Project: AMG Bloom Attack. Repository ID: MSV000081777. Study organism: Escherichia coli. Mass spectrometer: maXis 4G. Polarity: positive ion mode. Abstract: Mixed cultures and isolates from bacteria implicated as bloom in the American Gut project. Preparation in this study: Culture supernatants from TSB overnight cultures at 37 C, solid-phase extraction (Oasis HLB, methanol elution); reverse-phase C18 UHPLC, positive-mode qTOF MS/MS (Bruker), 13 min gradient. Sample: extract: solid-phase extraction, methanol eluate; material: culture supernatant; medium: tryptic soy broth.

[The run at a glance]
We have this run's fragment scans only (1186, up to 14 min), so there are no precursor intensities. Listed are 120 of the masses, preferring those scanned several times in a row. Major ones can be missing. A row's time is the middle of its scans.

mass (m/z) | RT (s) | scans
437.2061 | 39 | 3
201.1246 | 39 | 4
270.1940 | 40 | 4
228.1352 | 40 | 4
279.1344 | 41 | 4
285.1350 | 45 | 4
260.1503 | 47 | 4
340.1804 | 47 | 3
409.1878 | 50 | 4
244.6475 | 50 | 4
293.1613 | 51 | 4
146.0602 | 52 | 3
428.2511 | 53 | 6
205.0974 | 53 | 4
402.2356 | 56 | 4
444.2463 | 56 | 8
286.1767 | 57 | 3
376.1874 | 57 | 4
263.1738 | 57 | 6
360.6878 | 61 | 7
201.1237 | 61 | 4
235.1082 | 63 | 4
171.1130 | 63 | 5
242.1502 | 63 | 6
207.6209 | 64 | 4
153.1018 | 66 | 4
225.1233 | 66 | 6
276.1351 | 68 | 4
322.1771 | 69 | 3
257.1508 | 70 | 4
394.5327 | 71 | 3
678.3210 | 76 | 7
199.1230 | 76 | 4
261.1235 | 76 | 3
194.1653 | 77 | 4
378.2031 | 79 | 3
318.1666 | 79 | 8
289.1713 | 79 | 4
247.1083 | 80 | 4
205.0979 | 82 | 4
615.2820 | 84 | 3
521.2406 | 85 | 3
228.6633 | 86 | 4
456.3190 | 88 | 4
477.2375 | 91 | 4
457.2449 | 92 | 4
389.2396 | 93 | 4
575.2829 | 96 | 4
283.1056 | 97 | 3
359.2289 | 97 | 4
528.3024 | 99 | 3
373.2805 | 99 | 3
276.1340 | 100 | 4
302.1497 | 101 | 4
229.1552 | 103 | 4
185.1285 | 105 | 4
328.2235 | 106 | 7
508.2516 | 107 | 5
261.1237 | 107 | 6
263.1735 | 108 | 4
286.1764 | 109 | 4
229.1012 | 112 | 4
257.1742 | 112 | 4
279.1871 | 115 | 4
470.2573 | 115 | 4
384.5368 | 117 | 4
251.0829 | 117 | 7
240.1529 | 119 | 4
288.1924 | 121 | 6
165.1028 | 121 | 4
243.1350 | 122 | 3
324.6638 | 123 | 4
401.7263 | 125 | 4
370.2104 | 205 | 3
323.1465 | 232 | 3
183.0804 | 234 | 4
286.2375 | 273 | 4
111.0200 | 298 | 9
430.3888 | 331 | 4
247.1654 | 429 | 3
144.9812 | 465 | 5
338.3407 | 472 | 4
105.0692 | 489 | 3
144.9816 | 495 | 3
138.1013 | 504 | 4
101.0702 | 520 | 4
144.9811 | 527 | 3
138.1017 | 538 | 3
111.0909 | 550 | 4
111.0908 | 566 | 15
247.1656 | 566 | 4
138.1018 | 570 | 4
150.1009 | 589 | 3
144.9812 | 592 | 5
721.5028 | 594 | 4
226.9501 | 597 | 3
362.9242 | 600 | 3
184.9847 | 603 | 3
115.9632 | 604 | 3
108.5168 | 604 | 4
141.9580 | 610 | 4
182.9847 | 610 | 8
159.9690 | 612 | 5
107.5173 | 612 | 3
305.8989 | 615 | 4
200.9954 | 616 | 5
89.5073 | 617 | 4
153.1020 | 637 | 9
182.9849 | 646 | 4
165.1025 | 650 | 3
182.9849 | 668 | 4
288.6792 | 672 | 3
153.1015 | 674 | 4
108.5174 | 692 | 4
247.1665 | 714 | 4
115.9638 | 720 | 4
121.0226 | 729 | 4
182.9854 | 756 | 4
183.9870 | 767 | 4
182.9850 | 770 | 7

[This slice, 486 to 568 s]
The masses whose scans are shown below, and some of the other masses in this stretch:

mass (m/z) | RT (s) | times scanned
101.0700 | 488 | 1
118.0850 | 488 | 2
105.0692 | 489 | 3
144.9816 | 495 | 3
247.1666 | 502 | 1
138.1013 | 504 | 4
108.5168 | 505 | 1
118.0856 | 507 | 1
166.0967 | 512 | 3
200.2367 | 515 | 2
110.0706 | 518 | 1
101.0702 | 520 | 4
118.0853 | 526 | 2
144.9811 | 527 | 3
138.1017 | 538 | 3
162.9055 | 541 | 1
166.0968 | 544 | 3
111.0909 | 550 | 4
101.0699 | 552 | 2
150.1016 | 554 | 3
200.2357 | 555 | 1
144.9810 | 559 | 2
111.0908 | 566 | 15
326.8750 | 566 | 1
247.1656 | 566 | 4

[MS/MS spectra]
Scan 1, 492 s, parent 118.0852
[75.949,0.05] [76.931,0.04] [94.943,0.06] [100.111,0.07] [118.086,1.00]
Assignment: Ion formula probably C5H12NO2+. A better scan would help confirm this.

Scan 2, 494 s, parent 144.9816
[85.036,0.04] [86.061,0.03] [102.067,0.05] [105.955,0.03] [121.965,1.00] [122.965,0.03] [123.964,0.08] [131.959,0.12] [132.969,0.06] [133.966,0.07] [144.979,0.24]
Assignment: Reads as inorganic or metal-containing ion.

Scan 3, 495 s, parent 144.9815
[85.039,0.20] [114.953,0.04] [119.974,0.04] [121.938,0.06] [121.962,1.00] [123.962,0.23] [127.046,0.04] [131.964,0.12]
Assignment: Reads as inorganic or metal-containing ion.

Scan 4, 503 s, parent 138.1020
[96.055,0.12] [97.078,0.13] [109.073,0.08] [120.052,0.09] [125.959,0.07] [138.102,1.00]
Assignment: Ion formula probably C7H12N3+.

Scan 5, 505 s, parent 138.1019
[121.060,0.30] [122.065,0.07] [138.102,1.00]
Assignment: Ion formula probably C7H12N3+. A better scan would help confirm this.

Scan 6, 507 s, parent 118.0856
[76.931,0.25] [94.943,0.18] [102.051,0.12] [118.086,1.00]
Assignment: Ion formula probably C5H12NO2+. A better scan would help confirm this.

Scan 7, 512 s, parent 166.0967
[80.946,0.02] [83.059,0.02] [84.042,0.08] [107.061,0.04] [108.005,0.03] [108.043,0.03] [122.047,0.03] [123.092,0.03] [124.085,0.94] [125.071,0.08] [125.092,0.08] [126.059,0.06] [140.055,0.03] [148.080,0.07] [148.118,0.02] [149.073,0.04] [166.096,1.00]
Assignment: Likely formula C8H11N3O ([M+H]+, ion C8H12N3O+). A better scan would help confirm this.
Possible structures for C8H11N3O [M+H]+ (probability):
N-(2,5-dimethylpyrimidin-4-yl)acetamide, CC(=O)Nc1nc(C)ncc1C (in silico), p=0.07
N-(4,6-dimethylpyrimidin-2-yl)acetamide, CC(=O)Nc1nc(C)cc(C)n1, p=0.03
something else, p=0.90
Fragment ions:
107.061: C6H7N2+ (loss of C2H5NO)
124.085: C6H10N3+ (loss of C2H2O)
125.071: C6H9N2O+ (loss of C2H3N)
166.096: C8H12N3O+ (precursor)

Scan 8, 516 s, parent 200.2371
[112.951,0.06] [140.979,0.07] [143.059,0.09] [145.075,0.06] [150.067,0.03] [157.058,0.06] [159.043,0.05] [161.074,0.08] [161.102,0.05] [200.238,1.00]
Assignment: Ion formula probably C13H30N+.

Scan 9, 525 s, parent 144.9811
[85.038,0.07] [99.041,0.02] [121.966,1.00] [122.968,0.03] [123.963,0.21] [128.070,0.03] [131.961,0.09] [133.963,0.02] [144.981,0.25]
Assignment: Reads as inorganic or metal-containing ion.

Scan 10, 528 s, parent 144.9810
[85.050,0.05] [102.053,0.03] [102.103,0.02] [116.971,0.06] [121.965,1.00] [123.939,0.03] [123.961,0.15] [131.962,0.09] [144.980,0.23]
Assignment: Reads as inorganic or metal-containing ion.

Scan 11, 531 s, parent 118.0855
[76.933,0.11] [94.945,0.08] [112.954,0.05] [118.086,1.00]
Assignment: Composition C5H12NO2+; not identified further. A better scan would help confirm this.

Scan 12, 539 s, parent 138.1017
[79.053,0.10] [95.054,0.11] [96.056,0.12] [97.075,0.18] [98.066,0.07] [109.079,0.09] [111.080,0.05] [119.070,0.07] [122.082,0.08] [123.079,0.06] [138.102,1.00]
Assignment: Ion formula probably C7H12N3+.
Fragment ions:
79.053: C6H7+ (loss of CH5N3)
96.056: C4H6N3+ (loss of C3H6)
97.075: C5H9N2+ (loss of C2H3N)
138.102: C7H12N3+ (precursor)

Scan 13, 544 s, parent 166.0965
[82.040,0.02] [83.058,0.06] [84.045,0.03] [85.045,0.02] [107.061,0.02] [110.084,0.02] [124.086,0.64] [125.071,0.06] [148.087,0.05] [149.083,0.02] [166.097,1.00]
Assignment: Likely formula C8H11N3O ([M+H]+, ion C8H12N3O+).
Possible structures for C8H11N3O [M+H]+ (probability):
CC(=O)Nc1ccc(C)c(N)n1 (in silico), p=0.08
CC(=O)Nc1cc(C)cc(N)n1 (in silico), p=0.04
CC(=O)Nc1nc(N)ccc1C (in silico), p=0.03
something else, p=0.85
Fragment ions:
84.045: C4H6NO+ (loss of C4H6N2)
124.086: C6H10N3+ (loss of C2H2O)
125.071: C6H9N2O+ (loss of C2H3N)
148.087: C8H10N3+ (loss of H2O)
166.097: C8H12N3O+ (precursor)

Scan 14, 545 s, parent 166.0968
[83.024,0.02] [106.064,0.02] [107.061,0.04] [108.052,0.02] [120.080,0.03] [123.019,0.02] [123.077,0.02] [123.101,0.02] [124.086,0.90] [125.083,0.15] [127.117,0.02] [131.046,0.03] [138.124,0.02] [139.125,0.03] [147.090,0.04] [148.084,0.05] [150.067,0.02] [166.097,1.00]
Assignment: Likely formula C8H11N3O ([M+H]+, ion C8H12N3O+).
Possible structures for C8H11N3O [M+H]+ (probability):
N-(2,5-dimethylpyrimidin-4-yl)acetamide, CC(=O)Nc1nc(C)ncc1C (in silico), p=0.09
CC(=O)Nc1cnc(C)nc1C (in silico), p=0.04
CC(=O)Nc1nc(C)cnc1C (in silico), p=0.04
something else, p=0.83
Fragment ions:
107.061: C6H7N2+ (loss of C2H5NO)
124.086: C6H10N3+ (loss of C2H2O)
166.097: C8H12N3O+ (precursor)

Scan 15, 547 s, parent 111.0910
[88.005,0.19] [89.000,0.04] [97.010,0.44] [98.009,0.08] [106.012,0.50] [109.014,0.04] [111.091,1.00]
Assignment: Ion formula probably C6H11N2+. A better scan would help confirm this.

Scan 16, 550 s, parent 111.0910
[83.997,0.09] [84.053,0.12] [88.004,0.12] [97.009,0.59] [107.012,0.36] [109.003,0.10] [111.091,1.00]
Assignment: Ion formula probably C6H11N2+. A better scan would help confirm this.

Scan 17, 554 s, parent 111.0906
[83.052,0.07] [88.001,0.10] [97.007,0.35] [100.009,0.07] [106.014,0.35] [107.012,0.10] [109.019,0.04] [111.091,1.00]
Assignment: Ion formula probably C6H11N2+.

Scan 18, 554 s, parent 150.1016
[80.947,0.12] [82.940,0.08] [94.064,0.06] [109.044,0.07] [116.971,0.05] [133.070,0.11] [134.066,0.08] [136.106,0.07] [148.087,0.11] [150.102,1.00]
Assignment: Ion formula probably C8H12N3+. A better scan would help confirm this.

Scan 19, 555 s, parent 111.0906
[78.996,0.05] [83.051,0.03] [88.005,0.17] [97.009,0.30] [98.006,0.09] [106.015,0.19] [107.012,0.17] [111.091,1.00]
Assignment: Ion formula probably C6H11N2+.

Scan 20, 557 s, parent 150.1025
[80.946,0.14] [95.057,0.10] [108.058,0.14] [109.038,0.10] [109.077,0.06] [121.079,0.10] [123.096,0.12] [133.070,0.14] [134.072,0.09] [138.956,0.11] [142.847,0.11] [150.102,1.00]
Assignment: Ion formula probably C8H12N3+. A better scan would help confirm this.

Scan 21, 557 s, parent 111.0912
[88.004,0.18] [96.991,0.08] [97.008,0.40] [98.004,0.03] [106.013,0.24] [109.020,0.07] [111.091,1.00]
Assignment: Ion formula probably C6H11N2+. A better scan would help confirm this.

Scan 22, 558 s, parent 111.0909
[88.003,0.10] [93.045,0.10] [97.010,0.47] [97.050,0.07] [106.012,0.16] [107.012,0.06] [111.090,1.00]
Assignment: Ion formula probably C6H11N2+. A better scan would help confirm this.

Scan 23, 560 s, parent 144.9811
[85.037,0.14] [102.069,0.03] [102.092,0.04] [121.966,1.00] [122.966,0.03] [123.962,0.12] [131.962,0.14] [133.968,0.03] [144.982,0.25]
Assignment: Reads as inorganic or metal-containing ion.

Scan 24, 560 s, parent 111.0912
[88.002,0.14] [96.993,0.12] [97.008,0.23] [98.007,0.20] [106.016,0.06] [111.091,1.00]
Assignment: Ion formula probably C6H11N2+. A better scan would help confirm this.

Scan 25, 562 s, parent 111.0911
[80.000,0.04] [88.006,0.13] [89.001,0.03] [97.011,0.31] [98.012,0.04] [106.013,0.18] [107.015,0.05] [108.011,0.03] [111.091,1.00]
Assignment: Ion formula probably C6H11N2+. A better scan would help confirm this.

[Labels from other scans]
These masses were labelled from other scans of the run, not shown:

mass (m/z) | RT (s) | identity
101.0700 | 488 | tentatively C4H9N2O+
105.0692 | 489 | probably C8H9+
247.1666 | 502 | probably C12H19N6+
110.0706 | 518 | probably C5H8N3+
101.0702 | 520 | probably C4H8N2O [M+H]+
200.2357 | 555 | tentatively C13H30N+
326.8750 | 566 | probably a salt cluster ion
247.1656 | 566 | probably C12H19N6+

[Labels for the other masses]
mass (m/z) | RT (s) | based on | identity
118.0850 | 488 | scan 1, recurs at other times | tentatively C5H12NO2+ (perhaps background, or a peak's tail)
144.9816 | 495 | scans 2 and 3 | probably an inorganic or metal-containing ion
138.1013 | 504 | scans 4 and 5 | tentatively C7H12N3+
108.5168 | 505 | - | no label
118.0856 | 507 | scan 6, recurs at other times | tentatively C5H12NO2+ (perhaps background, or a peak's tail)
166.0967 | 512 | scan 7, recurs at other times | probably C8H11N3O [M+H]+ (perhaps background, or a peak's tail)
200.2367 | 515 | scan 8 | tentatively C13H30N+
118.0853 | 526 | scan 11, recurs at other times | probably C5H12NO2+ (perhaps background, or a peak's tail)
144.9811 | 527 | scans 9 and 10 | probably an inorganic or metal-containing ion
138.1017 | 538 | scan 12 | tentatively C7H12N3+
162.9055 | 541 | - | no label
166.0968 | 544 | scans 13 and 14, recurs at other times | probably C8H11N3O [M+H]+ (perhaps background, or a peak's tail)
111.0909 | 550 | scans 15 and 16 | tentatively C6H11N2+
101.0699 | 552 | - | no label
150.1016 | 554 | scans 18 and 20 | tentatively C8H12N3+
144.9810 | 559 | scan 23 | probably an inorganic or metal-containing ion
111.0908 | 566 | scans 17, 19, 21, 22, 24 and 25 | tentatively C6H11N2+